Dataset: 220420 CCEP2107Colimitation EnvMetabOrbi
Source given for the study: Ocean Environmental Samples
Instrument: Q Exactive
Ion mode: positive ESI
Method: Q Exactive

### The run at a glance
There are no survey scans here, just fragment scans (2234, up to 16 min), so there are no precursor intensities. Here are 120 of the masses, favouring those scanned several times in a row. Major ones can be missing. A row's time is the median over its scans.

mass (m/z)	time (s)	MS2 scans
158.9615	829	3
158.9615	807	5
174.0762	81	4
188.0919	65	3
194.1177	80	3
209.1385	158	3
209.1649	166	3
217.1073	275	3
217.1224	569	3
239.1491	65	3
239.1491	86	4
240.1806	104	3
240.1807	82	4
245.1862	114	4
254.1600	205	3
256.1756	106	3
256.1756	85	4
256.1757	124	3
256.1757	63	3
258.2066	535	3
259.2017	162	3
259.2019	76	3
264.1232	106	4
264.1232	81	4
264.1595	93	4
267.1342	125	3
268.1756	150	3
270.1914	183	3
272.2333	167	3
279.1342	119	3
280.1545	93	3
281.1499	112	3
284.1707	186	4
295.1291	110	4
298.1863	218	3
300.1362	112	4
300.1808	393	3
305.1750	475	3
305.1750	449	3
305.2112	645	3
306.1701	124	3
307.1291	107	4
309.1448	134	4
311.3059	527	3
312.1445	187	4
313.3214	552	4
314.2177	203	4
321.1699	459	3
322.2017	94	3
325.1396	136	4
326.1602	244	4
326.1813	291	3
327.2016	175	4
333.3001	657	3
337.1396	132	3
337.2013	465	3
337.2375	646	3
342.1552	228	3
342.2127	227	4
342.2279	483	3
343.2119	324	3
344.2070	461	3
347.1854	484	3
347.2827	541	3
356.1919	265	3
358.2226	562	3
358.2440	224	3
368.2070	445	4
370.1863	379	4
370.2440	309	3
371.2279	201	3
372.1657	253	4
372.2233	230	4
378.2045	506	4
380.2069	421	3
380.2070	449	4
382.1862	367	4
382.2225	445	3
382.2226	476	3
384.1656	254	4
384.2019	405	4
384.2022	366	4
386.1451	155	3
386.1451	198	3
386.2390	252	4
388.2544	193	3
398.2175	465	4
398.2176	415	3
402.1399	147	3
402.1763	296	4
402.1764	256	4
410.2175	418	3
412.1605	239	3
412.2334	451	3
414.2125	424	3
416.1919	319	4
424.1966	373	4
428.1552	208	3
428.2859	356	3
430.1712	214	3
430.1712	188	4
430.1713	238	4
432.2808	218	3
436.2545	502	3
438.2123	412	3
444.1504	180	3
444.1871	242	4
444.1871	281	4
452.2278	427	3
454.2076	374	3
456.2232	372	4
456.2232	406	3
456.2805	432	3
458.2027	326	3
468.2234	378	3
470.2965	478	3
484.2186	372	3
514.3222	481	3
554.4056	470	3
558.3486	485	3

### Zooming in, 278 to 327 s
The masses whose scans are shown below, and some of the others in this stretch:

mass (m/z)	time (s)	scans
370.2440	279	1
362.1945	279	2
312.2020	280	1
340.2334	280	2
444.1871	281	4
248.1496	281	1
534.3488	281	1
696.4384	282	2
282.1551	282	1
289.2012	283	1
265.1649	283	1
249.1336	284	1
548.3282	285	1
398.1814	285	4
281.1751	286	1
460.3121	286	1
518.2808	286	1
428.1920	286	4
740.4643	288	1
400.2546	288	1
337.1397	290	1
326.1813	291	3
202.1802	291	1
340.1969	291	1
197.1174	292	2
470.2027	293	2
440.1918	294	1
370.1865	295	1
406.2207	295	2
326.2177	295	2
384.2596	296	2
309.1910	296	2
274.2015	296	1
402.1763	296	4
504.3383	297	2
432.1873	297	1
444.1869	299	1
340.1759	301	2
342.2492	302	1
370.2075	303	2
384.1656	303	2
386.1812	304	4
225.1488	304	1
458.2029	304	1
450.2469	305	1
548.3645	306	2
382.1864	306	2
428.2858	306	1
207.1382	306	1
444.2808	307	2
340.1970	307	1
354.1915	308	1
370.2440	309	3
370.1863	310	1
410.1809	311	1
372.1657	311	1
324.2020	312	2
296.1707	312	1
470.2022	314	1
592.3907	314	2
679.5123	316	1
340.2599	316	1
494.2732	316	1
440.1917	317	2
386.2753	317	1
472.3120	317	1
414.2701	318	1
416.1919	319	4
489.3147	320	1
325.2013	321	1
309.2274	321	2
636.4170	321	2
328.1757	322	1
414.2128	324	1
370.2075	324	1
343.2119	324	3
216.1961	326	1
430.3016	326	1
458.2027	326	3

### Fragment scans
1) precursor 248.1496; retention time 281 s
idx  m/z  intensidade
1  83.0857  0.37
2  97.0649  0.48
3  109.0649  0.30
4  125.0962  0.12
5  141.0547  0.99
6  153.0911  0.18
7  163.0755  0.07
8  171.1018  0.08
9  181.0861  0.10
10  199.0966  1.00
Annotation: C11H22NO5+; most likely C11H18O5 as [M+NH4]+. No structure assigned.
Peak assignments: 83.0857: C6H11+; 97.0649: C6H9O+; 109.0649: C7H9O+; 125.0962: C8H13O+; 153.0911: C9H13O2+; 163.0755: C10H11O2+; 171.1018: C9H15O3+ loss of C2H7NO2; 181.0861: C10H13O3+; 199.0966: C10H15O4+

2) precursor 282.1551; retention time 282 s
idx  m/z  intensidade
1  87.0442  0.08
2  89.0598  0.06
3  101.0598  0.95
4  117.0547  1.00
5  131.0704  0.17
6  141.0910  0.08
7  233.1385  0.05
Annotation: C11H24NO7+; most likely C11H20O7 as [M+NH4]+. No structure assigned.
Peak assignments: 87.0442: C4H7O2+; 89.0598: C4H9O2+; 101.0598: C5H9O2+; 117.0547: C5H9O3+; 131.0704: C6H11O3+; 141.0910: C8H13O2+

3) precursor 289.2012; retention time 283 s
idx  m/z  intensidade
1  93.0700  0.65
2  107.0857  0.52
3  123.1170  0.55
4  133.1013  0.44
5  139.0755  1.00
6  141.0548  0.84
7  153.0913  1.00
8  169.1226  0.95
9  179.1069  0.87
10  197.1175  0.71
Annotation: The ion is C15H29O5+.
Peak assignments: 93.0700: C7H9+; 107.0857: C8H11+; 123.1170: C9H15+; 133.1013: C10H13+; 139.0755: C8H11O2+; 141.0548: C7H9O3+; 153.0913: C9H13O2+; 169.1226: C10H17O2+

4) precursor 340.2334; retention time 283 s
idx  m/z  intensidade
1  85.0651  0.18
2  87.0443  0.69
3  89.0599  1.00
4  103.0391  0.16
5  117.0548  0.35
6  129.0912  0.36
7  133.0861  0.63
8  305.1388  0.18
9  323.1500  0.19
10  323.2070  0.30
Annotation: C15H34NO7+; most likely C15H30O7 as [M+NH4]+. No structure assigned.
Peak assignments: 85.0651: C5H9O+; 87.0443: C4H7O2+; 89.0599: C4H9O2+; 103.0391: C4H7O3+; 117.0548: C5H9O3+; 129.0912: C7H13O2+; 133.0861: C6H13O3+; 323.2070: C15H31O7+ loss of NH3
Possible structures for C15H30O7 [M+NH4]+ (probability): C=CCOCCOCCOCCOCCOCCOCCO, p=0.43; C=C(C)OCCOCCOCCOCCOCCOCCO, p=0.04; none of these, p=0.53

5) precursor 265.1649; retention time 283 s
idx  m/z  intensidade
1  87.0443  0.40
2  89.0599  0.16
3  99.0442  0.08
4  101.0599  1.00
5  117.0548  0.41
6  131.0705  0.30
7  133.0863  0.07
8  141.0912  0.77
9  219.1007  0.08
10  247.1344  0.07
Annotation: C12H25O6+; most likely C12H24O6 as [M+H]+. No structure assigned.
Peak assignments: 87.0443: C4H7O2+; 89.0599: C4H9O2+; 99.0442: C5H7O2+; 101.0599: C5H9O2+; 117.0548: C5H9O3+; 131.0705: C6H11O3+; 133.0863: C6H13O3+; 141.0912: C8H13O2+
Possible structures for C12H24O6 [M+H]+ (probability): 18-Crown-6, C1COCCOCCOCCOCCOCCO1, p=0.10; none of these, p=0.90

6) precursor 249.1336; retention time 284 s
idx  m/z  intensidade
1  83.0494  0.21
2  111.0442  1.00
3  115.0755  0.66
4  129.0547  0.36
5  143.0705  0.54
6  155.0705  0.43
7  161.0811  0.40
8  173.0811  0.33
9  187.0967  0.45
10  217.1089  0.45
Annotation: C11H21O6+; most likely C11H20O6 as [M+H]+. No structure assigned.
Peak assignments: 83.0494: C5H7O+; 111.0442: C6H7O2+; 115.0755: C6H11O2+; 129.0547: C6H9O3+; 143.0705: C7H11O3+; 155.0705: C8H11O3+; 161.0811: C7H13O4+ loss of C4H8O2; 173.0811: C8H13O4+ loss of C3H8O2; 187.0967: C9H15O4+ loss of C2H6O2
Possible structures for C11H20O6 [M+H]+ (probability): 6-O-[2-(2-hydroxyethoxy)ethyl] 1-O-methyl hexanedioate, COC(=O)CCCCC(=O)OCCOCCO (in silico), p=0.13; O=C(O)CCCCCC(=O)OCCOCCO (in silico), p=0.04; none of these, p=0.83

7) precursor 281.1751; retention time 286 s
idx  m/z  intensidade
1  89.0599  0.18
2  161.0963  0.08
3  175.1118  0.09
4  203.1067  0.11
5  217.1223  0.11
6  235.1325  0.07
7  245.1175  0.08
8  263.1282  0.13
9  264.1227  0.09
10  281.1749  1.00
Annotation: The ion is C16H25O4+.
Peak assignments: 161.0963: C11H13O+; 175.1118: C12H15O+; 203.1067: C13H15O2+; 217.1223: C14H17O2+; 235.1325: C14H19O3+ loss of C2H6O; 281.1749: precursor

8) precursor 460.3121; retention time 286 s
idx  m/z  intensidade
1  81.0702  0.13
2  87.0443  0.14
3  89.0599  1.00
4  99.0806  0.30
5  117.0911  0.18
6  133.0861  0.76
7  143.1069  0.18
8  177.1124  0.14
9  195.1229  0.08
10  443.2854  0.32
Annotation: C20H46NO10+; most likely C20H42O10 as [M+NH4]+. No structure assigned. Likely class: Organooxygen compounds.
Peak assignments: 81.0702: C6H9+; 87.0443: C4H7O2+; 89.0599: C4H9O2+; 99.0806: C6H11O+; 117.0911: C6H13O2+; 133.0861: C6H13O3+; 143.1069: C8H15O2+; 177.1124: C8H17O4+; 195.1229: C8H19O5+; 443.2854: C20H43O10+ loss of NH3

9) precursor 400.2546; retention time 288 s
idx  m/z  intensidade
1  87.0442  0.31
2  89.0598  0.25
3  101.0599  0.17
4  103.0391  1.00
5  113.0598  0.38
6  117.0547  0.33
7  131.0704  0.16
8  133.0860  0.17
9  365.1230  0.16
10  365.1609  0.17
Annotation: C17H38NO9+; most likely C17H34O9 as [M+NH4]+. No structure assigned.
Peak assignments: 87.0442: C4H7O2+; 89.0598: C4H9O2+; 101.0599: C5H9O2+; 103.0391: C4H7O3+; 113.0598: C6H9O2+; 117.0547: C5H9O3+; 131.0704: C6H11O3+; 133.0860: C6H13O3+

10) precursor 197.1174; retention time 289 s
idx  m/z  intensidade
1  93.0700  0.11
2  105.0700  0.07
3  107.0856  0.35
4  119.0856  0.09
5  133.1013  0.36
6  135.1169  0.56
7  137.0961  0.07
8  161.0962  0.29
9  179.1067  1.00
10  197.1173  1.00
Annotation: Loliolide, C11H16O3, [M+H]+, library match (level 2). SMILES CC1(C)CC(O)CC2(C)OC(=O)C=C12 No standard was run, so an isomer is possible. Belongs to Organoheterocyclic compounds > Benzofurans.
Peak assignments: 93.0700: C7H9+; 105.0700: C8H9+ loss of C3H8O3; 107.0856: C8H11+ loss of C3H6O3; 119.0856: C9H11+ loss of C2H6O3; 133.1013: C10H13+ loss of CH2O2 + H2O; 135.1169: C10H15+ loss of CH2O3; 137.0961: C9H13O+ loss of C2H4O2; 161.0962: C11H13O+ loss of 2 H2O; 179.1067: C11H15O2+ loss of H2O; 197.1173: precursor

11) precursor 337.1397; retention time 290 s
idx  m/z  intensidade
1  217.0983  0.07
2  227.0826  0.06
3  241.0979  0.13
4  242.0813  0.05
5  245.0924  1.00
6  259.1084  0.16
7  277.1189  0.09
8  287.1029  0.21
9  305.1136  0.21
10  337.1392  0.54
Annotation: The ion is C16H21N2O6+.
Peak assignments: 217.0983: C12H13N2O2+; 227.0826: C13H11N2O2+; 241.0979: C14H13N2O2+; 242.0813: C14H12NO3+; 245.0924: C13H13N2O3+ loss of C3H8O3; 259.1084: C14H15N2O3+ loss of C2H6O3; 277.1189: C14H17N2O4+ loss of C2H4O2; 287.1029: C15H15N2O4+; 305.1136: C15H17N2O5+ loss of CH4O; 337.1392: precursor

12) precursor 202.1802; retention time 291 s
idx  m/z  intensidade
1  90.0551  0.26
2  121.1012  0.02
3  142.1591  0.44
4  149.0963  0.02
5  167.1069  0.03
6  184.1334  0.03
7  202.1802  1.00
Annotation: C11H24NO2+; most likely C11H23NO2 as [M+H]+. No structure assigned. Likely class: Carboxylic acids and derivatives.
Peak assignments: 90.0551: C3H8NO2+; 121.1012: C9H13+; 142.1591: C9H20N+ loss of C2H4O2; 202.1802: precursor

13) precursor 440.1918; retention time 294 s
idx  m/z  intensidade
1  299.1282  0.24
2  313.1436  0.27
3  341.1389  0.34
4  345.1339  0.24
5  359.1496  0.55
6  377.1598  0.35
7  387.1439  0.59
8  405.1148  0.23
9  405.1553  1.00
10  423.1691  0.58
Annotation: C21H30NO9+; most likely C21H26O9 as [M+NH4]+. No structure assigned.
Peak assignments: 299.1282: C18H19O4+; 313.1436: C19H21O4+; 341.1389: C20H21O5+; 345.1339: C19H21O6+; 359.1496: C20H23O6+; 377.1598: C20H25O7+ loss of CH5NO2; 387.1439: C21H23O7+ loss of 2 H2O + NH3; 405.1553: C21H25O8+ loss of H2O + NH3

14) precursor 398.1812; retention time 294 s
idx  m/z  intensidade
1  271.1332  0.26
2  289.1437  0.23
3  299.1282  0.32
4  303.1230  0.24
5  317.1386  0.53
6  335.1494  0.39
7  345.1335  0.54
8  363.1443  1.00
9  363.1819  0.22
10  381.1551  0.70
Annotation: C19H28NO8+; most likely C19H24O8 as [M+NH4]+. No structure assigned.
Peak assignments: 271.1332: C17H19O3+; 289.1437: C17H21O4+; 299.1282: C18H19O4+; 303.1230: C17H19O5+; 317.1386: C18H21O5+; 335.1494: C18H23O6+ loss of CH5NO2; 345.1335: C19H21O6+ loss of 2 H2O + NH3; 363.1443: C19H23O7+ loss of H2O + NH3; 381.1551: C19H25O8+ loss of NH3

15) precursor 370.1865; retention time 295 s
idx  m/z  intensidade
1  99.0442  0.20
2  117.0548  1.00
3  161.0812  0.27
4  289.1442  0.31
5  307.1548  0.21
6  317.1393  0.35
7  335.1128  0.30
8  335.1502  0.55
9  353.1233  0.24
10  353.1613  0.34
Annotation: The ion is C18H28NO7+.
Peak assignments: 99.0442: C5H7O2+; 117.0548: C5H9O3+; 161.0812: C7H13O4+; 289.1442: C17H21O4+; 307.1548: C17H23O5+ loss of CH5NO2; 317.1393: C18H21O5+ loss of 2 H2O + NH3; 335.1502: C18H23O6+ loss of H2O + NH3

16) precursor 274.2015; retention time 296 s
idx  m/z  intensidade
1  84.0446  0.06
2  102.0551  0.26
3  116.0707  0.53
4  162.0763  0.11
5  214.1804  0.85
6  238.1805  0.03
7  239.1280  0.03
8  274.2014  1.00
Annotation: C14H28NO4+; most likely C14H27NO4 as [M+H]+. No structure assigned. Likely class: Carboxylic acids and derivatives.
Peak assignments: 84.0446: C4H6NO+; 102.0551: C4H8NO2+; 116.0707: C5H10NO2+; 162.0763: C6H12NO4+; 214.1804: C12H24NO2+ loss of C2H4O2; 274.2014: precursor
Possible structures for C14H27NO4 [M+H]+ (probability): 3-[2-carboxyethyl(octyl)amino]propanoic acid, CCCCCCCCN(CCC(=O)O)CCC(=O)O, p=0.36; 3-[2-carboxyethyl(2-ethylhexyl)amino]propanoic acid, CCCCC(CC)CN(CCC(=O)O)CCC(=O)O, p=0.18; none of these, p=0.46

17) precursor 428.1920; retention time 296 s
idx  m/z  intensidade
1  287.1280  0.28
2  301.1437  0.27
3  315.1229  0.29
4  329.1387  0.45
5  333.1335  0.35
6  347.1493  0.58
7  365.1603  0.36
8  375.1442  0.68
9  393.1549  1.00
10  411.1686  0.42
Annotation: C20H30NO9+; most likely C20H26O9 as [M+NH4]+. No structure assigned.
Peak assignments: 287.1280: C17H19O4+; 301.1437: C18H21O4+; 315.1229: C18H19O5+; 329.1387: C19H21O5+; 333.1335: C18H21O6+; 347.1493: C19H23O6+; 365.1603: C19H25O7+ loss of CH5NO2; 375.1442: C20H23O7+ loss of 2 H2O + NH3; 393.1549: C20H25O8+ loss of H2O + NH3

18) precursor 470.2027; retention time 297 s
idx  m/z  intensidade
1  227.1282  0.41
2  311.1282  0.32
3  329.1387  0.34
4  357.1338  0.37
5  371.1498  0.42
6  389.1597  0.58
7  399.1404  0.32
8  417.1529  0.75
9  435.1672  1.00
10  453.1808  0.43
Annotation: The ion is C22H32NO10+.
Peak assignments: 227.1282: C12H19O4+; 311.1282: C19H19O4+; 329.1387: C19H21O5+; 357.1338: C20H21O6+; 371.1498: C21H23O6+; 389.1597: C21H25O7+

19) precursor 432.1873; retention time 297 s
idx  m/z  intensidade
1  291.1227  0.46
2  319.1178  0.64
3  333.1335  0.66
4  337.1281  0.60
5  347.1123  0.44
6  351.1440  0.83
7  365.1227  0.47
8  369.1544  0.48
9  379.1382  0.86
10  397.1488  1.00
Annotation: C19H30NO10+; most likely C19H26O10 as [M+NH4]+. No structure assigned.
Peak assignments: 291.1227: C16H19O5+; 319.1178: C17H19O6+; 333.1335: C18H21O6+; 337.1281: C17H21O7+; 347.1123: C18H19O7+; 351.1440: C18H23O7+; 365.1227: C18H21O8+; 369.1544: C18H25O8+ loss of CH5NO2; 379.1382: C19H23O8+ loss of 2 H2O + NH3; 397.1488: C19H25O9+ loss of H2O + NH3

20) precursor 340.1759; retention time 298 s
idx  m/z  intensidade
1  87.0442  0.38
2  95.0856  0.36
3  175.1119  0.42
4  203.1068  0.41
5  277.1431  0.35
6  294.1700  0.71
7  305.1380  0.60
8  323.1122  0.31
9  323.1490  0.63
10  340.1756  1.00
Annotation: The ion is C17H26NO6+.
Peak assignments: 87.0442: C4H7O2+; 95.0856: C7H11+; 175.1119: C12H15O+; 203.1068: C13H15O2+; 277.1431: C16H21O4+ loss of CH5NO2; 294.1700: C16H24NO4+ loss of CH2O2; 305.1380: C17H21O5+ loss of H2O + NH3; 323.1490: C17H23O6+ loss of NH3; 340.1756: precursor

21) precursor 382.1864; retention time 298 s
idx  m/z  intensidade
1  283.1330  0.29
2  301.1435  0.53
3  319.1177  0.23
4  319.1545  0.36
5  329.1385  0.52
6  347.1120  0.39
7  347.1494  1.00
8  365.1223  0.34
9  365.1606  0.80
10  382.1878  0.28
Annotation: The ion is C19H28NO7+.
Peak assignments: 283.1330: C18H19O3+; 301.1435: C18H21O4+; 319.1177: C17H19O6+; 319.1545: C18H23O5+ loss of CH5NO2; 329.1385: C19H21O5+ loss of 2 H2O + NH3; 347.1494: C19H23O6+ loss of H2O + NH3; 365.1606: C19H25O7+ loss of NH3; 382.1878: precursor

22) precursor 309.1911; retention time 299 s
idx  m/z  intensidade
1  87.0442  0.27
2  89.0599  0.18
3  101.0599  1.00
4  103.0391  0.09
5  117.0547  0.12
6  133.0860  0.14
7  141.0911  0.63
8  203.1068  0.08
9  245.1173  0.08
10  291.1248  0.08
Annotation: C14H29O7+; most likely C14H28O7 as [M+H]+. No structure assigned.
Peak assignments: 87.0442: C4H7O2+; 89.0599: C4H9O2+; 101.0599: C5H9O2+; 103.0391: C4H7O3+; 117.0547: C5H9O3+; 133.0860: C6H13O3+; 141.0911: C8H13O2+

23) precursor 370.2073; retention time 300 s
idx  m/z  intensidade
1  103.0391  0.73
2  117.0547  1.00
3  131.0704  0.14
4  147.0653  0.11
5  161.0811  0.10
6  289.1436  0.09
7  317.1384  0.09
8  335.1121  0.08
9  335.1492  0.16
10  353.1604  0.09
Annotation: C15H32NO9+; most likely C15H28O9 as [M+NH4]+. No structure assigned. Likely class: Carboxylic acids and derivatives.
Peak assignments: 103.0391: C4H7O3+; 117.0547: C5H9O3+; 131.0704: C6H11O3+; 147.0653: C6H11O4+; 161.0811: C7H13O4+

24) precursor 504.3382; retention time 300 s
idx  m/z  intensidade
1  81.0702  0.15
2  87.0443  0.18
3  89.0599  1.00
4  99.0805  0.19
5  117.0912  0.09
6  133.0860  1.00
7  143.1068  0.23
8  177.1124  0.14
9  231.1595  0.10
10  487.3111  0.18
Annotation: C22H50NO11+; most likely C22H46O11 as [M+NH4]+. No structure assigned. Likely class: Organooxygen compounds.
Peak assignments: 81.0702: C6H9+; 87.0443: C4H7O2+; 89.0599: C4H9O2+; 99.0805: C6H11O+; 117.0912: C6H13O2+; 133.0860: C6H13O3+; 143.1068: C8H15O2+; 177.1124: C8H17O4+; 231.1595: C12H23O4+; 487.3111: C22H47O11+ loss of NH3

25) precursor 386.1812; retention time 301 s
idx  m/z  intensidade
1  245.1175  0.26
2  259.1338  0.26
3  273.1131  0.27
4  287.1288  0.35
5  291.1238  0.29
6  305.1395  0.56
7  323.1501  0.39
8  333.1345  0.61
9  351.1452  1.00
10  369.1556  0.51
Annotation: C18H28NO8+; most likely C18H24O8 as [M+NH4]+. No structure assigned.
Peak assignments: 245.1175: C15H17O3+; 259.1338: C16H19O3+; 273.1131: C16H17O4+; 287.1288: C17H19O4+; 291.1238: C16H19O5+; 305.1395: C17H21O5+; 323.1501: C17H23O6+ loss of CH5NO2; 333.1345: C18H21O6+ loss of 2 H2O + NH3; 351.1452: C18H23O7+ loss of H2O + NH3; 369.1556: C18H25O8+ loss of NH3

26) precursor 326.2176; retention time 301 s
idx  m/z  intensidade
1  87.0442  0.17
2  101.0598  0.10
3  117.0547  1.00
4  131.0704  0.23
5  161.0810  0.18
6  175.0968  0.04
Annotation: Appears at about the same time as scan 22, and together they fit one molecule, C14H28O7, as [M+H]+ there and [M+NH4]+ here. That would make the ion C14H32NO7+.
Peak assignments: 87.0442: C4H7O2+; 101.0598: C5H9O2+; 117.0547: C5H9O3+; 131.0704: C6H11O3+; 161.0810: C7H13O4+; 175.0968: C8H15O4+

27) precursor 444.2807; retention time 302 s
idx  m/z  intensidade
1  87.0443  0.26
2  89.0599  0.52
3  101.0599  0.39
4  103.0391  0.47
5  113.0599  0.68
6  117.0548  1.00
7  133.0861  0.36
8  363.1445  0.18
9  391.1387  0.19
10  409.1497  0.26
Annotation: Tentatively CCOC(=O)CCOCCOCCOCCOCCOCCOCCOCCO or a related isomer (C19H38O10, [M+NH4]+).
Peak assignments: 87.0443: C4H7O2+; 89.0599: C4H9O2+; 101.0599: C5H9O2+; 103.0391: C4H7O3+; 113.0599: C6H9O2+; 117.0548: C5H9O3+; 133.0861: C6H13O3+
Possible structures for C19H38O10 [M+NH4]+ (probability): CCOC(=O)CCOCCOCCOCCOCCOCCOCCOCCO, p=0.22; COCCOCCOCCOCCOCCOCCOCCOCCC(=O)OC, p=0.03; none of these, p=0.75

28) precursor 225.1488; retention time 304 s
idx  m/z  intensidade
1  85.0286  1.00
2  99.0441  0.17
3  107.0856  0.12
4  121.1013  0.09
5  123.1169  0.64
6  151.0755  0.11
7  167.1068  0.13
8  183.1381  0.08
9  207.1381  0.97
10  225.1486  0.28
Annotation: C13H21O3+; most likely C13H20O3 as [M+H]+. No structure assigned.
Peak assignments: 85.0286: C4H5O2+; 99.0441: C5H7O2+; 107.0856: C8H11+; 121.1013: C9H13+; 123.1169: C9H15+; 151.0755: C9H11O2+ loss of C4H10O; 167.1068: C10H15O2+ loss of C3H6O; 183.1381: C11H19O2+ loss of C2H2O; 207.1381: C13H19O2+ loss of H2O; 225.1486: precursor

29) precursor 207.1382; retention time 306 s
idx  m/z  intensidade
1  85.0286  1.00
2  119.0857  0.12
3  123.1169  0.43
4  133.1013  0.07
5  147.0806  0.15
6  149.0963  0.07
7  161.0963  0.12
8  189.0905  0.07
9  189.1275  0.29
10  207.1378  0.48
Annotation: Elutes with scan 28, and the two masses fit one molecule, C13H20O3, as [M+H]+ there and [M+H-H2O]+ here. So this ion is probably C13H19O2+.
Peak assignments: 85.0286: C4H5O2+; 119.0857: C9H11+ loss of C4H8O2; 123.1169: C9H15+ loss of C4H4O2; 133.1013: C10H13+ loss of C3H6O2; 147.0806: C10H11O+ loss of C3H8O; 149.0963: C10H13O+ loss of C3H6O; 161.0963: C11H13O+ loss of C2H6O; 189.1275: C13H17O+ loss of H2O; 207.1378: precursor

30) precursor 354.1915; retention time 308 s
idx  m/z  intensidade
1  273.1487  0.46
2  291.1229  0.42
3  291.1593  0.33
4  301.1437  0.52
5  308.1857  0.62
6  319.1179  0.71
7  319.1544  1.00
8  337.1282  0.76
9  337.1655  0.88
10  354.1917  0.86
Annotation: The ion is C18H28NO6+.
Peak assignments: 273.1487: C17H21O3+; 291.1229: C16H19O5+; 291.1593: C17H23O4+ loss of CH5NO2; 301.1437: C18H21O4+ loss of 2 H2O + NH3; 308.1857: C17H26NO4+ loss of CH2O2; 319.1544: C18H23O5+ loss of H2O + NH3; 337.1655: C18H25O6+ loss of NH3; 354.1917: precursor

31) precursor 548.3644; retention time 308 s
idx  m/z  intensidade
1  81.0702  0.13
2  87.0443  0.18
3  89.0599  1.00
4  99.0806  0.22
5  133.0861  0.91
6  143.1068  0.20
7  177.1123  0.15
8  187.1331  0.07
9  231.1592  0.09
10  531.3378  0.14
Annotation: C24H54NO12+; most likely C24H50O12 as [M+NH4]+. No structure assigned. Likely class: Organooxygen compounds.
Peak assignments: 81.0702: C6H9+; 87.0443: C4H7O2+; 89.0599: C4H9O2+; 99.0806: C6H11O+; 133.0861: C6H13O3+; 143.1068: C8H15O2+; 177.1123: C8H17O4+; 187.1331: C10H19O3+; 231.1592: C12H23O4+; 531.3378: C24H51O12+ loss of NH3

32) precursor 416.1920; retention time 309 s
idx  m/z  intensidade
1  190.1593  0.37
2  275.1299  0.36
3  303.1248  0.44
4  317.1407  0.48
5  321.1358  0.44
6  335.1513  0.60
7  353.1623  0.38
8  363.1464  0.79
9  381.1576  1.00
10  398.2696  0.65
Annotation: The ion is C19H30NO9+. Another ion of the same compound would help confirm this.

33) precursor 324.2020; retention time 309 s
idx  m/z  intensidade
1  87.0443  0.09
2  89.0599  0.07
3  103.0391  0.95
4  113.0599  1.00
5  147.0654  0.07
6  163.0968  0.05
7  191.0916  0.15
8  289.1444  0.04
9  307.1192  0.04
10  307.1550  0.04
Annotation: Formula candidates: C14H30NO7+ 0.72. The first would be C14H26O7 as [M+NH4]+. Under C14H30NO7+: fragment formulas: 191.0916 C8H15O5+, 163.0968 C7H15O4+, 147.0654 C6H11O4+, 113.0599 C6H9O2+, 103.0391 C4H7O3+, 89.0599 C4H9O2+, 87.0443 C4H7O2+.

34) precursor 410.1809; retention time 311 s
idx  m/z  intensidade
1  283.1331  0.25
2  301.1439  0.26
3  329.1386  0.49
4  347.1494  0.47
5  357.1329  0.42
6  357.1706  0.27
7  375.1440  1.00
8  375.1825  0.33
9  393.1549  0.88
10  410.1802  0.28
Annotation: C20H28NO8+; most likely C20H24O8 as [M+NH4]+. No structure assigned.
Peak assignments: 283.1331: C18H19O3+; 301.1439: C18H21O4+; 329.1386: C19H21O5+; 347.1494: C19H23O6+ loss of CH5NO2; 357.1329: C20H21O6+ loss of 2 H2O + NH3; 375.1440: C20H23O7+ loss of H2O + NH3; 393.1549: C20H25O8+ loss of NH3; 410.1802: precursor

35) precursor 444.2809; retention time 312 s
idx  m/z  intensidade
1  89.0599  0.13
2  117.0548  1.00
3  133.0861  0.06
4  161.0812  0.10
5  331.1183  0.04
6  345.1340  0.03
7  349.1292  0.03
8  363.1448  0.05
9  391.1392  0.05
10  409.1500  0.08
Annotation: C19H42NO10+; most likely C19H38O10 as [M+NH4]+. No structure assigned.
Peak assignments: 89.0599: C4H9O2+; 117.0548: C5H9O3+; 133.0861: C6H13O3+; 161.0812: C7H13O4+

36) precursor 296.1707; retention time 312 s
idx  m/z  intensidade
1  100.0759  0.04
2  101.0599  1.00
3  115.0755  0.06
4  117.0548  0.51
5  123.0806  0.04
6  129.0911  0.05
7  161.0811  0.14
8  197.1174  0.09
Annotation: C12H26NO7+; most likely C12H22O7 as [M+NH4]+. No structure assigned.
Peak assignments: 101.0599: C5H9O2+; 115.0755: C6H11O2+; 117.0548: C5H9O3+; 123.0806: C8H11O+; 129.0911: C7H13O2+; 161.0811: C7H13O4+; 197.1174: C11H17O3+

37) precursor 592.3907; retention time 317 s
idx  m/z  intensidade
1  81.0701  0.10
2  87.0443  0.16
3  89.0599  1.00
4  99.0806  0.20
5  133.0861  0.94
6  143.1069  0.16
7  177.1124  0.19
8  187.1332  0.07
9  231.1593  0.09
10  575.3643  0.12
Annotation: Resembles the [M+NH4]+ spectrum of dodecaethylene glycol (OCCOCCOCCOCCOCCOCCOCCOCCOCCOCCOCCOCCO, m/z 564.3590); the precursor differs by +C2H4. Ion C26H58NO13+, neutral C26H54O13. Treat the relationship as a lead only.
Peak assignments: 87.0443: C4H7O2+; 89.0599: C4H9O2+; 133.0861: C6H13O3+; 177.1124: C8H17O4+; 575.3643: C26H55O13+ loss of NH3

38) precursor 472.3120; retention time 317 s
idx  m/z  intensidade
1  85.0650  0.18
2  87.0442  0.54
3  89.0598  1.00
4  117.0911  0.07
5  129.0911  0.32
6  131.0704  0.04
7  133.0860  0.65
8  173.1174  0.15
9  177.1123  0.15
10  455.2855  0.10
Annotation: C21H46NO10+; most likely C21H42O10 as [M+NH4]+. No structure assigned. Likely class: Organooxygen compounds.
Peak assignments: 85.0650: C5H9O+; 87.0442: C4H7O2+; 89.0598: C4H9O2+; 117.0911: C6H13O2+; 129.0911: C7H13O2+; 133.0860: C6H13O3+; 173.1174: C9H17O3+; 177.1123: C8H17O4+; 455.2855: C21H43O10+ loss of NH3
Possible structures for C21H42O10 [M+NH4]+ (probability): C=CCOCCOCCOCCOCCOCCOCCOCCOCCOCCO, p=0.46; none of these, p=0.54

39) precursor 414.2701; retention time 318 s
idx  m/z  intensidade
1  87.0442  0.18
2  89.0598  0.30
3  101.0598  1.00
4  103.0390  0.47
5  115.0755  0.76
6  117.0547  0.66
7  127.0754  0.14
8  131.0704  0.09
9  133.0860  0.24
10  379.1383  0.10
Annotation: C18H40NO9+; most likely C18H36O9 as [M+NH4]+. No structure assigned.
Peak assignments: 87.0442: C4H7O2+; 89.0598: C4H9O2+; 101.0598: C5H9O2+; 103.0390: C4H7O3+; 115.0755: C6H11O2+; 117.0547: C5H9O3+; 127.0754: C7H11O2+; 131.0704: C6H11O3+; 133.0860: C6H13O3+

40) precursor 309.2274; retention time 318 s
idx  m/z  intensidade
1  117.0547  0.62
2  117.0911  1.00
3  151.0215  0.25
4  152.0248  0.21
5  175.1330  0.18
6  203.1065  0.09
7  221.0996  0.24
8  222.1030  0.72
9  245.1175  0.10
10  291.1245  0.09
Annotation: C15H33O6+; most likely C15H32O6 as [M+H]+. No structure assigned.
Peak assignments: 117.0547: C5H9O3+; 117.0911: C6H13O2+; 175.1330: C9H19O3+
Possible structures for C15H32O6 [M+H]+ (probability): PPG (5), CC(O)COC(C)COC(C)COC(C)COC(C)CO, p=0.10; none of these, p=0.90

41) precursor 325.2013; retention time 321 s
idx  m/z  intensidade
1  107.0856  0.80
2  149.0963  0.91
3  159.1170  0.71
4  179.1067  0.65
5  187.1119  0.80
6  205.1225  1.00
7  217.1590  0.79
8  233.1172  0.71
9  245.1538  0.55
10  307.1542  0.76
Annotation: C18H29O5+; most likely C18H28O5 as [M+H]+. No structure assigned.
Peak assignments: 107.0856: C8H11+; 149.0963: C10H13O+; 159.1170: C12H15+; 179.1067: C11H15O2+; 205.1225: C13H17O2+; 217.1590: C15H21O+; 245.1538: C16H21O2+

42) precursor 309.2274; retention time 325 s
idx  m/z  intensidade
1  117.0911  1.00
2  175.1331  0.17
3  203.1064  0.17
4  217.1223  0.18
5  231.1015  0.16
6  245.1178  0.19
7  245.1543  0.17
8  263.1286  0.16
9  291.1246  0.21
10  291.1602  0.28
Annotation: C15H33O6+; most likely C15H32O6 as [M+H]+. No structure assigned. Much of the strong signal is not assigned to this ion.

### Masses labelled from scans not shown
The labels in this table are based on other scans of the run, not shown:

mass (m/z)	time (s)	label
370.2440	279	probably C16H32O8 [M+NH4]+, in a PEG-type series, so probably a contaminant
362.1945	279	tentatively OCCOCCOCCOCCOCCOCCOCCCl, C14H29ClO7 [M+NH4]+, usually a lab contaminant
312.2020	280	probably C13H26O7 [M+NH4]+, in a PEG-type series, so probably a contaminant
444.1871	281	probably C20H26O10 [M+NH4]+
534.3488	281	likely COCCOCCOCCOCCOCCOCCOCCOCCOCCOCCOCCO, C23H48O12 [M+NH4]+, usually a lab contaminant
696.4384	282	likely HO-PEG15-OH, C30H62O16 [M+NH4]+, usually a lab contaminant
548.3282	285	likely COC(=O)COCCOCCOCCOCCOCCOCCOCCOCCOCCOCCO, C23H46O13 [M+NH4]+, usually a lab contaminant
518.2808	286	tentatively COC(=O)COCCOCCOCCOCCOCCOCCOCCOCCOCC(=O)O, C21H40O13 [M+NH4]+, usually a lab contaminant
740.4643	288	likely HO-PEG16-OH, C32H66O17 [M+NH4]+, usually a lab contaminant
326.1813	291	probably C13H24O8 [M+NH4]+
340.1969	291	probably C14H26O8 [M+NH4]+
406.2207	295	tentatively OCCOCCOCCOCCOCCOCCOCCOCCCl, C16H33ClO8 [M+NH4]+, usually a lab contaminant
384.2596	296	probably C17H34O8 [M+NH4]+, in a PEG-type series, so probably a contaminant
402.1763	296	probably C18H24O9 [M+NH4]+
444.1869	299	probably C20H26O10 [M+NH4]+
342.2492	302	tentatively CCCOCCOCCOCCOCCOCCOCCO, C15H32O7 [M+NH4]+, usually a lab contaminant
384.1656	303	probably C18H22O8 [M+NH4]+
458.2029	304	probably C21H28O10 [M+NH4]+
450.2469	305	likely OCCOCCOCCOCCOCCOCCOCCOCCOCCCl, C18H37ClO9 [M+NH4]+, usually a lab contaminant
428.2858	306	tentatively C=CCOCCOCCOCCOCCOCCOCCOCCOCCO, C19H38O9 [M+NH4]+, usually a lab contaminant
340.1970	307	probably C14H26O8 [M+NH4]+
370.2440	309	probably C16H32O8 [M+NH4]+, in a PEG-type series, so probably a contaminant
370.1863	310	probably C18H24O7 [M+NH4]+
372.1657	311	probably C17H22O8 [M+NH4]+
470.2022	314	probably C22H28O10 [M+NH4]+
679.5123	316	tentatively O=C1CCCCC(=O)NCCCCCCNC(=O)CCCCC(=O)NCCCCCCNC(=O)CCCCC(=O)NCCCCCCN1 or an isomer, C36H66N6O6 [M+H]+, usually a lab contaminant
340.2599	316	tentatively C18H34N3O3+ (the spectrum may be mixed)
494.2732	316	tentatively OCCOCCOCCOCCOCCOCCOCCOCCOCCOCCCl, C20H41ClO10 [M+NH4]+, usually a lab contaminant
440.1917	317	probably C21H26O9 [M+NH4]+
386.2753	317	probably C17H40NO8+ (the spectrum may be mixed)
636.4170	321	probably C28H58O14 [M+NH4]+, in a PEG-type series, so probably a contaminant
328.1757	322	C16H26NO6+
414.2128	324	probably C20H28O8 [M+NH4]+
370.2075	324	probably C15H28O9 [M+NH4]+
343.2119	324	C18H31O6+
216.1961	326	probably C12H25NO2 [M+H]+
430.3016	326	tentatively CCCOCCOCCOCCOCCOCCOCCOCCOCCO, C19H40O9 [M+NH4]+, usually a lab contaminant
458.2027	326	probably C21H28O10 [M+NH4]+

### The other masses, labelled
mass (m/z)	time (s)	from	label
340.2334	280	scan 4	probably C15H30O7 [M+NH4]+, in a PEG-type series, so probably a contaminant
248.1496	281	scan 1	probably C11H18O5 [M+NH4]+
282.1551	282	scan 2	probably C11H20O7 [M+NH4]+
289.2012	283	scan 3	C15H29O5+
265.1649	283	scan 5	probably C12H24O6 [M+H]+
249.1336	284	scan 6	probably C11H20O6 [M+H]+
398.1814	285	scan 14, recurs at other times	probably C19H24O8 [M+NH4]+ (perhaps background, or a peak's tail)
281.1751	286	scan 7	C16H25O4+
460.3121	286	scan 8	probably C20H42O10 [M+NH4]+, in a PEG-type series, so probably a contaminant
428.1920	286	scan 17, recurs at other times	probably C20H26O9 [M+NH4]+ (perhaps background, or a peak's tail)
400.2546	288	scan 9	probably C17H34O9 [M+NH4]+, in a PEG-type series, so probably a contaminant
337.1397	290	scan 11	C16H21N2O6+
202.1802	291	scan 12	probably C11H23NO2 [M+H]+
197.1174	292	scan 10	putatively Loliolide, C11H16O3 [M+H]+
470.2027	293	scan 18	C22H32NO10+
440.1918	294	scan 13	probably C21H26O9 [M+NH4]+
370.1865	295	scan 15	C18H28NO7+
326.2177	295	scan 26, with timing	probably [M+NH4]+ of the molecule that gives 309.1910 (C14H28O7)
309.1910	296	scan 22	probably C14H28O7 [M+H]+
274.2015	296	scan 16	probably C14H27NO4 [M+H]+
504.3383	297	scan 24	probably C22H46O11 [M+NH4]+, in a PEG-type series, so probably a contaminant
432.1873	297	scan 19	probably C19H26O10 [M+NH4]+
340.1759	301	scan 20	C17H26NO6+
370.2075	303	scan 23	probably C15H28O9 [M+NH4]+
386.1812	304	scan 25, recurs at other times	probably C18H24O8 [M+NH4]+ (perhaps background, or a peak's tail)
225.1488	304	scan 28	probably C13H20O3 [M+H]+
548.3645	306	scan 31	probably C24H50O12 [M+NH4]+, in a PEG-type series, so probably a contaminant
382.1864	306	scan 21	C19H28NO7+
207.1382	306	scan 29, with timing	probably [M+H-H2O]+ of the molecule that gives 225.1488 (C13H20O3)
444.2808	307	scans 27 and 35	tentatively CCOC(=O)CCOCCOCCOCCOCCOCCOCCOCCO or an isomer, C19H38O10 [M+NH4]+, usually a lab contaminant
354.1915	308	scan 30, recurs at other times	C18H28NO6+ (perhaps background, or a peak's tail)
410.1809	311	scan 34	probably C20H24O8 [M+NH4]+
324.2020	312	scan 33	unassigned
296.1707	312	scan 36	probably C12H22O7 [M+NH4]+
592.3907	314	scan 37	probably C26H54O13 [M+NH4]+, in a PEG-type series, so probably a contaminant
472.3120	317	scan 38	probably C21H42O10 [M+NH4]+, in a PEG-type series, so probably a contaminant
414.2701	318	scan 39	probably C18H36O9 [M+NH4]+, in a PEG-type series, so probably a contaminant
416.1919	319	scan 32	probably C19H30NO9+
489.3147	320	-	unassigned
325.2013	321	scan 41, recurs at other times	probably C18H28O5 [M+H]+ (perhaps background, or a peak's tail)
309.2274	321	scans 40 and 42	probably C15H32O6 [M+H]+

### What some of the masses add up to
- At 296 s, 2 masses probably come from one molecule, C14H28O7: 309.1910 [M+H]+ and 326.2177 [M+NH4]+.
- At 304 s, 2 masses probably come from one molecule, C13H20O3: 225.1488 [M+H]+ and 207.1382 [M+H-H2O]+.